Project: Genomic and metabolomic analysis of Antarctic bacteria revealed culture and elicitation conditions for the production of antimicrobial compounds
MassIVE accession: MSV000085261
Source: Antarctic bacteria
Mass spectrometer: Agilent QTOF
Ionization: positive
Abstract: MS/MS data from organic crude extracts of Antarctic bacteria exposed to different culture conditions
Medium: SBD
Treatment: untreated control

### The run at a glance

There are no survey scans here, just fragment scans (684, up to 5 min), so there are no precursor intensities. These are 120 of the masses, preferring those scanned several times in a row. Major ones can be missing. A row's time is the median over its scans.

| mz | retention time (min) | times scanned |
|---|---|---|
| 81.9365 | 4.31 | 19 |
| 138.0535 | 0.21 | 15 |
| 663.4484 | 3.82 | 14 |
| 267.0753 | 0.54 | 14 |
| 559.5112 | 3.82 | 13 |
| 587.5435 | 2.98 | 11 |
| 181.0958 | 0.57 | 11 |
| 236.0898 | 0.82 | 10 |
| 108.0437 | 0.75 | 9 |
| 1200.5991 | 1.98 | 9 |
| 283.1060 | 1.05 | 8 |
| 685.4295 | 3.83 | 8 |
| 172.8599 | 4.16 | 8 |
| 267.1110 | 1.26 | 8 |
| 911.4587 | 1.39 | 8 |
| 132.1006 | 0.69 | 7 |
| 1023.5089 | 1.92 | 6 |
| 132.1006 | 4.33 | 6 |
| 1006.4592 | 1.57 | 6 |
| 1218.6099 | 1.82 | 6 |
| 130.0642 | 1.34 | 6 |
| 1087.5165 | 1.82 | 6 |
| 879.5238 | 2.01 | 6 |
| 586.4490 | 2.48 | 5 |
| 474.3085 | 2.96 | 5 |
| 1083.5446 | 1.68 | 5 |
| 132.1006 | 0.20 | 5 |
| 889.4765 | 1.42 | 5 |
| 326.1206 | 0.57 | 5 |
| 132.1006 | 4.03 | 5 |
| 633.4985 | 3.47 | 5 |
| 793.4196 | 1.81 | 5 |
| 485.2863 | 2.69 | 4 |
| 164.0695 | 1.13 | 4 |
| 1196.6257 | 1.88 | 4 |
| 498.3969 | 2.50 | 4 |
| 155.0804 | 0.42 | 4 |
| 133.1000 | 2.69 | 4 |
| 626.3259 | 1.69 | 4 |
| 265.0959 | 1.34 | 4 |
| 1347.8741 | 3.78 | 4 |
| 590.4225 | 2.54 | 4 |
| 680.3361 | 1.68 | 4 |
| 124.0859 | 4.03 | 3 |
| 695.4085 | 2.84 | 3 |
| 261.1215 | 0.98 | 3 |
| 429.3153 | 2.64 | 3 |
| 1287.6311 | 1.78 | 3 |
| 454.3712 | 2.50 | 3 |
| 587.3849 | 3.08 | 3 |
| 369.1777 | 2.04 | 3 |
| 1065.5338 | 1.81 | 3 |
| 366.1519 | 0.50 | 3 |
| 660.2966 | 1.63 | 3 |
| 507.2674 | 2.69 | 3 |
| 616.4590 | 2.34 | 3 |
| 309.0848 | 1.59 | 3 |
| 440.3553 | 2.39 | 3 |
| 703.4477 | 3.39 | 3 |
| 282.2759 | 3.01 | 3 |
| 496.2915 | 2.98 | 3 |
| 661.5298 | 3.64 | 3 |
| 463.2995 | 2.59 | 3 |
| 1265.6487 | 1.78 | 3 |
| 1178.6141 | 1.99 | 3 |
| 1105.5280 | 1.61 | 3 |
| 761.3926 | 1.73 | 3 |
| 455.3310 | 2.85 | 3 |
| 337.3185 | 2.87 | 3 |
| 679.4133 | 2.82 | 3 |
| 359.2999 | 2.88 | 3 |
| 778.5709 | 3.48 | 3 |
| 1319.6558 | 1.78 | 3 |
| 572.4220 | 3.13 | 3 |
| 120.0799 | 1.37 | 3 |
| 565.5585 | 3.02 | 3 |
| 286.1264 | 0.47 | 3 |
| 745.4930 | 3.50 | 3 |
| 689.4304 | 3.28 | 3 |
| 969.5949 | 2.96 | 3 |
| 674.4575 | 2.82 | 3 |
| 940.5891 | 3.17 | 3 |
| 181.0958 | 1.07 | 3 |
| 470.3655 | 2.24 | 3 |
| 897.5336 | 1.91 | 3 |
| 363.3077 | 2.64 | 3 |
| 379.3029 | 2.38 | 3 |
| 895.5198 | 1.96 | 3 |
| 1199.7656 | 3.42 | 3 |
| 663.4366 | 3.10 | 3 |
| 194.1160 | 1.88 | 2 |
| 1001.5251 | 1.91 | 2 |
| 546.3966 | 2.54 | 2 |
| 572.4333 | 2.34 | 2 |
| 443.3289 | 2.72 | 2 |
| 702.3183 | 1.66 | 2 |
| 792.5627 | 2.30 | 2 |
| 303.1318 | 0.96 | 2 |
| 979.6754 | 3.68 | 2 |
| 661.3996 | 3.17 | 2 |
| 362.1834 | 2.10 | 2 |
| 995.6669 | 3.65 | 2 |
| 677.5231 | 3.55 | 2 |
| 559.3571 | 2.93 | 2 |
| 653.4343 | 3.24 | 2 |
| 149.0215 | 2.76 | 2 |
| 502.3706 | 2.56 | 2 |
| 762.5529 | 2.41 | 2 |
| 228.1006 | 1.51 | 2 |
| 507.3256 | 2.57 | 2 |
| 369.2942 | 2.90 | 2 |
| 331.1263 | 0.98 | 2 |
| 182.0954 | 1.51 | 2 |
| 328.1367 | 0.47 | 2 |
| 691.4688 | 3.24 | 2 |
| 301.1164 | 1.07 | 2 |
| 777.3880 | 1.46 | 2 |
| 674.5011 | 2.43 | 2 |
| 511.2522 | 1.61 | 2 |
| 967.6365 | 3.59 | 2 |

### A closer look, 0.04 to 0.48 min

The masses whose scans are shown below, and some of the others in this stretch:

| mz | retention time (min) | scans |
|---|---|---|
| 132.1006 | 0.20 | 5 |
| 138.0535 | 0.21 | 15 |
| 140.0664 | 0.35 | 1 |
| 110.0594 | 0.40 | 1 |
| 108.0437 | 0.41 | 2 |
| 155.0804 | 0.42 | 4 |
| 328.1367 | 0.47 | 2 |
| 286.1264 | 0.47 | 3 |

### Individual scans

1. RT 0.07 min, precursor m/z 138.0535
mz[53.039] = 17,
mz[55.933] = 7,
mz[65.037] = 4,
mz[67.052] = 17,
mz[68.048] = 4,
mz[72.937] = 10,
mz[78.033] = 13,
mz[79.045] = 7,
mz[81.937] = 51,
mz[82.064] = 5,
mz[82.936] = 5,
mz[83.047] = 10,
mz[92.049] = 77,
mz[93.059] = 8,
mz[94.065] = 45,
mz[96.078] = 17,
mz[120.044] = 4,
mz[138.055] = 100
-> The ion is C7H8NO2+. Likely class: Pyridines and derivatives.
Annotated peaks: 53.039 C4H5+ | 65.037 C5H5+ | 68.048 C4H6N+ | 78.033 C5H4N+ | 82.064 C5H8N+ | 92.049 C6H6N+ | 94.065 C6H8N+ | 120.044 C7H6NO+ | 138.055 precursor

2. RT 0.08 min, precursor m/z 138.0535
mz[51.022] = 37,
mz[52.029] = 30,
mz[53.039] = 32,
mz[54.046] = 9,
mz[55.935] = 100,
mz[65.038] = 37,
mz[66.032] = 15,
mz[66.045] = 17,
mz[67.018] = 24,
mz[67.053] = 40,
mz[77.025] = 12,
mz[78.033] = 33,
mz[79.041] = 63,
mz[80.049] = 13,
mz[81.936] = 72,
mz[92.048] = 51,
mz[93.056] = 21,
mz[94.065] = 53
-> The ion is C7H8NO2+. Likely class: Pyridines and derivatives. A better scan would help confirm this.
Annotated peaks: 51.022 C4H3+ | 53.039 C4H5+ | 65.038 C5H5+ | 67.018 C4H3O+ | 67.053 C5H7+ | 78.033 C5H4N+ | 80.049 C5H6N+ | 92.048 C6H6N+ | 94.065 C6H8N+

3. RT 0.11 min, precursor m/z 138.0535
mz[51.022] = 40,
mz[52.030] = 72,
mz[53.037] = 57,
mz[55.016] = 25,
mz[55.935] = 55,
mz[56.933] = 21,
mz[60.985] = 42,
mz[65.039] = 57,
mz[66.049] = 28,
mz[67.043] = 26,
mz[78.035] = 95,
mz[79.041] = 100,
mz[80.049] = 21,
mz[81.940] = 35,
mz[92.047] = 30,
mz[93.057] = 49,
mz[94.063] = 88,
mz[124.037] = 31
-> The ion is C7H8NO2+. Likely class: Pyridines and derivatives.
Annotated peaks: 51.022 C4H3+ | 53.037 C4H5+ | 55.016 C3H3O+ | 65.039 C5H5+ | 78.035 C5H4N+ | 80.049 C5H6N+

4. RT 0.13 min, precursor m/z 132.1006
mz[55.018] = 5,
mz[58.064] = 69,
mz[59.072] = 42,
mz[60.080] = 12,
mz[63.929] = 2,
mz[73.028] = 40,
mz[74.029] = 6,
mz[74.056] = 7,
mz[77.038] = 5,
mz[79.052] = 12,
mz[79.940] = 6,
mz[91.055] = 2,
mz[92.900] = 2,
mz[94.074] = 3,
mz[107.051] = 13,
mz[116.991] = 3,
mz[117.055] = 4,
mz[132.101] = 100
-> Ion C6H14NO2+, likely [M+H]+ of C6H13NO2; structure open.
Structure candidates for C6H13NO2 [M+H]+, most likely first: 0.55 Beta-alanine betaine, C[N+](C)(C)CCC(=O)[O-] | 0.45 not listed
Annotated peaks: 55.018 C3H3O+ | 58.064 C3H8N+ | 60.080 C3H10N+ | 73.028 C3H5O2+ | 132.101 precursor

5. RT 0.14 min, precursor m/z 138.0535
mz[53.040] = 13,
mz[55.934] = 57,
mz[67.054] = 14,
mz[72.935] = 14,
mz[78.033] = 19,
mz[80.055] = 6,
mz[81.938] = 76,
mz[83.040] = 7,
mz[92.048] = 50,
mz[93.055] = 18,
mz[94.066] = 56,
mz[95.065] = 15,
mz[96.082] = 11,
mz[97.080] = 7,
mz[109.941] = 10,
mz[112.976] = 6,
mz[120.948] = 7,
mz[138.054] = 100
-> The ion is C7H8NO2+.

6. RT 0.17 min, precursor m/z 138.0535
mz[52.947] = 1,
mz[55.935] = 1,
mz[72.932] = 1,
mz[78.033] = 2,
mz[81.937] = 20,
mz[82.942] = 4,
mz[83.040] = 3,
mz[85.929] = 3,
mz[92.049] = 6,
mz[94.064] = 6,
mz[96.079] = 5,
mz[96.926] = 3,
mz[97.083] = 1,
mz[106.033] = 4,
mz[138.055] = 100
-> The ion is C7H8NO2+. A better scan would help confirm this.

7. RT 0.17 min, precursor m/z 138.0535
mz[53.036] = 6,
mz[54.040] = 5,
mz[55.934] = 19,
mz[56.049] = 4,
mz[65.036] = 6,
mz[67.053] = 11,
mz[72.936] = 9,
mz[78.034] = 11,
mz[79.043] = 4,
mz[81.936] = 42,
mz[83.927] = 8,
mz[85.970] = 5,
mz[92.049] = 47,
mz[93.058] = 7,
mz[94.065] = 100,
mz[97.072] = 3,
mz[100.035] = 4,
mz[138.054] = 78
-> The ion is C7H8NO2+. Likely class: Pyridines and derivatives.
Annotated peaks: 56.049 C3H6N+ | 67.053 C5H7+ | 78.034 C5H4N+ | 92.049 C6H6N+ | 94.065 C6H8N+ | 138.054 precursor

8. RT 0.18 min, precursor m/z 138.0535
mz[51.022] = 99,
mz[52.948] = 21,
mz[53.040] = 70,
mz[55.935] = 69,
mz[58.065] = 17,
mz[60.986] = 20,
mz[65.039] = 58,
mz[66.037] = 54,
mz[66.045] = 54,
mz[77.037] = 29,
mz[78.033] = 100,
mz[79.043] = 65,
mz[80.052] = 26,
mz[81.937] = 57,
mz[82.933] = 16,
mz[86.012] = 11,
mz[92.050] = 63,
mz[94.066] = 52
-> The ion is C7H8NO2+. Likely class: Pyridines and derivatives.
Annotated peaks: 51.022 C4H3+ | 53.040 C4H5+ | 65.039 C5H5+ | 77.037 C6H5+ | 78.033 C5H4N+ | 92.050 C6H6N+ | 94.066 C6H8N+

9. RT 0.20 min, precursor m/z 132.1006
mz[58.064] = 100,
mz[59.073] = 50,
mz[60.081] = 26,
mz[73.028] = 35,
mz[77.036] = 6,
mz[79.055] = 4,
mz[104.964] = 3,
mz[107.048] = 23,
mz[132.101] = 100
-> Ion C6H14NO2+, likely [M+H]+ of C6H13NO2; structure open.
Structure candidates for C6H13NO2 [M+H]+, most likely first: 0.56 Beta-alanine betaine, C[N+](C)(C)CCC(=O)[O-] | 0.44 not listed
Annotated peaks: 58.064 C3H8N+ | 60.081 C3H10N+ | 73.028 C3H5O2+ | 79.055 C6H7+ | 132.101 precursor

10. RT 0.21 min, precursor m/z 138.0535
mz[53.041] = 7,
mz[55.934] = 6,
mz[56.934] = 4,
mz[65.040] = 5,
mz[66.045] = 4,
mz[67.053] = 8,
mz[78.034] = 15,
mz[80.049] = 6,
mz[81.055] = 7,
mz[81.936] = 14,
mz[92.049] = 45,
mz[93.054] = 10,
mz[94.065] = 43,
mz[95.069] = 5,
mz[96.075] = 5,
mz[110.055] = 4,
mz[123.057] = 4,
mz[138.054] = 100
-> The ion is C7H8NO2+. Likely class: Pyridines and derivatives.
Annotated peaks: 65.040 C5H5+ | 67.053 C5H7+ | 78.034 C5H4N+ | 80.049 C5H6N+ | 92.049 C6H6N+ | 94.065 C6H8N+ | 138.054 precursor

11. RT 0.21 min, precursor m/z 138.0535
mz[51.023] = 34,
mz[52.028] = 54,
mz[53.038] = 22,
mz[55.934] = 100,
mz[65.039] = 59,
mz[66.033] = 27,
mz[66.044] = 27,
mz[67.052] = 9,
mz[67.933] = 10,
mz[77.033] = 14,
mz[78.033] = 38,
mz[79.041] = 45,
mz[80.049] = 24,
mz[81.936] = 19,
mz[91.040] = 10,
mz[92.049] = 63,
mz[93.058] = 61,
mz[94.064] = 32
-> The ion is C7H8NO2+. Likely class: Pyridines and derivatives.
Annotated peaks: 51.023 C4H3+ | 53.038 C4H5+ | 65.039 C5H5+ | 66.033 C4H4N+ | 78.033 C5H4N+ | 80.049 C5H6N+ | 92.049 C6H6N+ | 94.064 C6H8N+

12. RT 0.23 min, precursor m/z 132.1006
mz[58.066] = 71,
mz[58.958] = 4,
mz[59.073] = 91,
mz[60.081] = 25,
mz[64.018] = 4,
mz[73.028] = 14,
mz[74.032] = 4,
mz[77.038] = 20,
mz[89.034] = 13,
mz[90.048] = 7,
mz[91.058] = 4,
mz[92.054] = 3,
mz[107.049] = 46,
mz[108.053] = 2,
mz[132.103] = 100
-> Ion C6H14NO2+, likely [M+H]+ of C6H13NO2; structure open.
Structure candidates for C6H13NO2 [M+H]+, most likely first: 0.55 Beta-alanine betaine, C[N+](C)(C)CCC(=O)[O-] | 0.45 not listed
Annotated peaks: 58.066 C3H8N+ | 60.081 C3H10N+ | 73.028 C3H5O2+ | 132.103 precursor

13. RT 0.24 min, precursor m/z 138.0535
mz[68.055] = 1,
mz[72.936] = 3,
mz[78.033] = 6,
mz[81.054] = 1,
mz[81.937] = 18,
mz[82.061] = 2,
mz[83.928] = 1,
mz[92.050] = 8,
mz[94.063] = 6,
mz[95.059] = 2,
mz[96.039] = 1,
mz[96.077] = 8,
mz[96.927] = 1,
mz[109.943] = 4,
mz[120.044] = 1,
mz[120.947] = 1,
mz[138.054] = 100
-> The ion is C7H8NO2+. A better scan would help confirm this.

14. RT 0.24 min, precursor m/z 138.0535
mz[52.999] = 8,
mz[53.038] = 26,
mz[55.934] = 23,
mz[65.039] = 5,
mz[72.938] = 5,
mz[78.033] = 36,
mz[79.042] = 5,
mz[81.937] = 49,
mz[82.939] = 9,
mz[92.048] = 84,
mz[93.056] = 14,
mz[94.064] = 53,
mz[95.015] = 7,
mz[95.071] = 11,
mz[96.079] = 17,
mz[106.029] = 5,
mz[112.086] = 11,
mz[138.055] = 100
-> The ion is C7H8NO2+. Likely class: Pyridines and derivatives.
Annotated peaks: 53.038 C4H5+ | 65.039 C5H5+ | 78.033 C5H4N+ | 92.048 C6H6N+ | 94.064 C6H8N+ | 106.029 C6H4NO+ | 138.055 precursor

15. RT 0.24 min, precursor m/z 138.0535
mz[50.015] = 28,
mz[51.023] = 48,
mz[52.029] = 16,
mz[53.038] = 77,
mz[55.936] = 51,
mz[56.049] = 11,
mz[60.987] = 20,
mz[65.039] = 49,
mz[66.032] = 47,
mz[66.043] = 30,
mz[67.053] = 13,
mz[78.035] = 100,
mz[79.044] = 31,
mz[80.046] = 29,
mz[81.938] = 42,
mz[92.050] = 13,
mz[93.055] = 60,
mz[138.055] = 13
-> The ion is C7H8NO2+. A better scan would help confirm this.

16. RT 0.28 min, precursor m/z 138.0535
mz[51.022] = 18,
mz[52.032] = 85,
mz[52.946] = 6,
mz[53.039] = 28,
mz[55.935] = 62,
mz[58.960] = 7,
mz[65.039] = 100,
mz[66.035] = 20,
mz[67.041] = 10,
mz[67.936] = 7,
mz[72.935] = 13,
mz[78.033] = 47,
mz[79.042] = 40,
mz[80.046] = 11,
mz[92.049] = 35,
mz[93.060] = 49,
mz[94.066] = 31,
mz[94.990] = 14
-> The ion is C7H8NO2+. Likely class: Pyridines and derivatives.
Annotated peaks: 51.022 C4H3+ | 53.039 C4H5+ | 65.039 C5H5+ | 66.035 C4H4N+ | 78.033 C5H4N+ | 92.049 C6H6N+ | 94.066 C6H8N+

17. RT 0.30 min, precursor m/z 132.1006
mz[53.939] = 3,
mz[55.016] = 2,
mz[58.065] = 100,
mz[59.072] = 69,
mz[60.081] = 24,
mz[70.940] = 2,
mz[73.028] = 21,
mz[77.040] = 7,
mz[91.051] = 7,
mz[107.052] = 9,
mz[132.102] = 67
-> Ion C6H14NO2+, likely [M+H]+ of C6H13NO2; structure open.
Structure candidates for C6H13NO2 [M+H]+, most likely first: 0.56 Beta-alanine betaine, C[N+](C)(C)CCC(=O)[O-] | 0.44 not listed
Annotated peaks: 58.065 C3H8N+ | 60.081 C3H10N+ | 73.028 C3H5O2+ | 132.102 precursor

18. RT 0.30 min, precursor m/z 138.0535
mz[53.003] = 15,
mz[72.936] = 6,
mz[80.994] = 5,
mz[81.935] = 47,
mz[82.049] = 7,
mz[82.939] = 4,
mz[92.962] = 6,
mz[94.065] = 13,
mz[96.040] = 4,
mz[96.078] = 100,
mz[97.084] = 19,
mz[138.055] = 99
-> The ion is C7H8NO2+. A better scan would help confirm this. Some main peaks are unassigned, so the spectrum may be mixed.

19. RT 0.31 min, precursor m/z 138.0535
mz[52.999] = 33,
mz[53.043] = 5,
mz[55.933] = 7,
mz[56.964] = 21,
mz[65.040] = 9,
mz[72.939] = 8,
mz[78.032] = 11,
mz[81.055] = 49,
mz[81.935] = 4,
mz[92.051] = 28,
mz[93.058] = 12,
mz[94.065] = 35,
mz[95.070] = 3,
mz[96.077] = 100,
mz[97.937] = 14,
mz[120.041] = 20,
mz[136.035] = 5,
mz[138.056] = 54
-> Precursor loses CO2 to 94.065, C2H4O2 to 78.032.

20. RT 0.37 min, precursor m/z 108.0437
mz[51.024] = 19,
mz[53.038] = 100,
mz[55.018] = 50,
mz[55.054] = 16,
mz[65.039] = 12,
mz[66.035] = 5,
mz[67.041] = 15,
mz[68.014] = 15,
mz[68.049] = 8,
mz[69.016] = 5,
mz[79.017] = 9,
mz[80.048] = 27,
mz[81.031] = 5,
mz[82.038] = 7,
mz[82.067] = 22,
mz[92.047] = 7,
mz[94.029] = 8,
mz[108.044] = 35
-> The ion is C6H6NO+. A better scan would help confirm this.
Annotated peaks: 51.024 C4H3+ | 53.038 C4H5+ | 55.018 C3H3O+ | 65.039 C5H5+ | 66.035 C4H4N+ | 68.014 C3H2NO+ | 79.017 C5H3O+ | 80.048 C5H6N+ | 94.029 C5H4NO+ | 108.044 precursor

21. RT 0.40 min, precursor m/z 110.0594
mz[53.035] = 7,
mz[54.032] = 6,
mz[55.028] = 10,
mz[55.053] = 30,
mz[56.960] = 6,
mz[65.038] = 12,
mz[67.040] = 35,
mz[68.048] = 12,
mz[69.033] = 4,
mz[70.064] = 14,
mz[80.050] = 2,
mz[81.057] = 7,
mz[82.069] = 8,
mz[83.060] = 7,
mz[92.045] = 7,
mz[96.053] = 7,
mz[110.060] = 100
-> Ion C6H8NO+, likely [M+H]+ of C6H7NO; structure open.
Structure candidates for C6H7NO [M+H]+, most likely first: 0.06 6-Methyl-3-hydroxypyridine, Cc1ccc(O)cn1 | 0.05 3-azabicyclo[3.2.0]hept-3-en-6-one, O=C1CC2CN=CC12 | 0.89 not listed
Annotated peaks: 55.053 C4H7+ | 65.038 C5H5+ | 68.048 C4H6N+ | 69.033 C4H5O+ | 80.050 C5H6N+ | 110.060 precursor

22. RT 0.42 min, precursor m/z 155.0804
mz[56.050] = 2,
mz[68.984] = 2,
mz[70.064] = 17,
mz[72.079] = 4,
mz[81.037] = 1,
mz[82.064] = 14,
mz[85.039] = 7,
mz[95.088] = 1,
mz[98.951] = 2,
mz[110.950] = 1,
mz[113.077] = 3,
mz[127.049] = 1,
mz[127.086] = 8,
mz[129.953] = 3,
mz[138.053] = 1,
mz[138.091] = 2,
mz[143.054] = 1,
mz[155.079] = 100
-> Tentative formulas, best first: C7H11N2O2+ 0.91. If right, neutral C7H10N2O2, [M+H]+. Under C7H11N2O2+: fragment formulas: 138.053 C7H8NO2+, 127.086 C6H11N2O+, 127.049 C5H7N2O2+, 85.039 C3H5N2O+, 82.064 C5H8N+, 72.079 C4H10N+, 70.064 C4H8N+, 56.050 C3H6N+. Precursor loses CO to 127.086.

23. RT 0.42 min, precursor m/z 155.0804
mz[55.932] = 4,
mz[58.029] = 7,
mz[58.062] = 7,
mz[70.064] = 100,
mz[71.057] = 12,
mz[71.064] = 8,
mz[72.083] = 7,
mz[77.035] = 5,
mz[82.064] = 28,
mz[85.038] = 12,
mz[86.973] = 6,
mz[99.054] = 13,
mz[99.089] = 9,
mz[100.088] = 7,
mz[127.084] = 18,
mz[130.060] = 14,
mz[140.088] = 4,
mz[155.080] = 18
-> Ion C7H11N2O2+, likely [M+H]+ of C7H10N2O2; structure open. A better scan would help confirm this.
Structure candidates for C7H10N2O2 [M+H]+, most likely first: 0.31 Cyclo-prolylglycine, O=C1NCC(=O)N2CCCC12 | 0.04 3-propan-2-ylidenepiperazine-2,5-dione, CC(C)=C1NC(=O)CNC1=O | 0.04 6,7,8,8a-tetrahydro-4H-pyrrolo[1,2-a]pyrazine-1,3-dione, O=C1CN2CCCC2C(=O)N1 | 0.61 not listed
Annotated peaks: 58.029 C2H4NO+ | 70.064 C4H8N+ | 82.064 C5H8N+ | 85.038 C3H5N2O+ | 99.054 C4H7N2O+ | 155.080 precursor

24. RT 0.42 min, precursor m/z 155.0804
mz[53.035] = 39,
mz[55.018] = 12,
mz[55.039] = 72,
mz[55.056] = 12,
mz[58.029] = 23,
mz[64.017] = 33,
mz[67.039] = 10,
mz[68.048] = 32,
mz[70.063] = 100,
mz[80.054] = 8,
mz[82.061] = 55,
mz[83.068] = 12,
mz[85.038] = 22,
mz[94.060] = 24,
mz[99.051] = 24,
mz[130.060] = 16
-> The ion is C7H11N2O2+. A better scan would help confirm this. Some main peaks are unassigned, so the spectrum may be mixed.

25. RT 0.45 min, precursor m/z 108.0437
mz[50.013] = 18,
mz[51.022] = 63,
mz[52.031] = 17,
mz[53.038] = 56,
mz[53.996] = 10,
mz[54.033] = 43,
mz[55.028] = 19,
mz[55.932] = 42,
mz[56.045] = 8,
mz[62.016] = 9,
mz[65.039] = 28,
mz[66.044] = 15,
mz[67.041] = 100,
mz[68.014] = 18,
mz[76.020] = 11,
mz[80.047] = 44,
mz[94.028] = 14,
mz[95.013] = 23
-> Ion C6H6NO+, likely [M+H]+ of C6H5NO; structure open.
Structure candidates for C6H5NO [M+H]+, most likely first: 0.05 C=C1C=CN=CC1=O (in silico) | 0.04 5-methylidenepyridin-2-one, C=C1C=CC(=O)N=C1 | 0.04 3-methylidenepyridin-4-one, C=C1C=NC=CC1=O | 0.87 not listed
Annotated peaks: 51.022 C4H3+ | 53.038 C4H5+ | 53.996 C2NO+ | 54.033 C3H4N+ | 65.039 C5H5+ | 68.014 C3H2NO+ | 94.028 C5H4NO+

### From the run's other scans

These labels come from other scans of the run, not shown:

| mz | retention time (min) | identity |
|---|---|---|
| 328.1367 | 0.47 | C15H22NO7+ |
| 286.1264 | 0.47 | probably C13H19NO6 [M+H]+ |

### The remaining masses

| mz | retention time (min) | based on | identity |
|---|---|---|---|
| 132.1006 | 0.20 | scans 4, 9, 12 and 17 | probably C6H13NO2 [M+H]+ |
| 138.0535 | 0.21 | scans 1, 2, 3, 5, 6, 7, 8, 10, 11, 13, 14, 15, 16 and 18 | C7H8NO2+ |
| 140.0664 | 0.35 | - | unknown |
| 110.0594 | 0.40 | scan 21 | probably C6H7NO [M+H]+ |
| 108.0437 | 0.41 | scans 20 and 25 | probably C6H5NO [M+H]+ |
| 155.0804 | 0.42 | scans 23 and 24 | probably C7H10N2O2 [M+H]+ |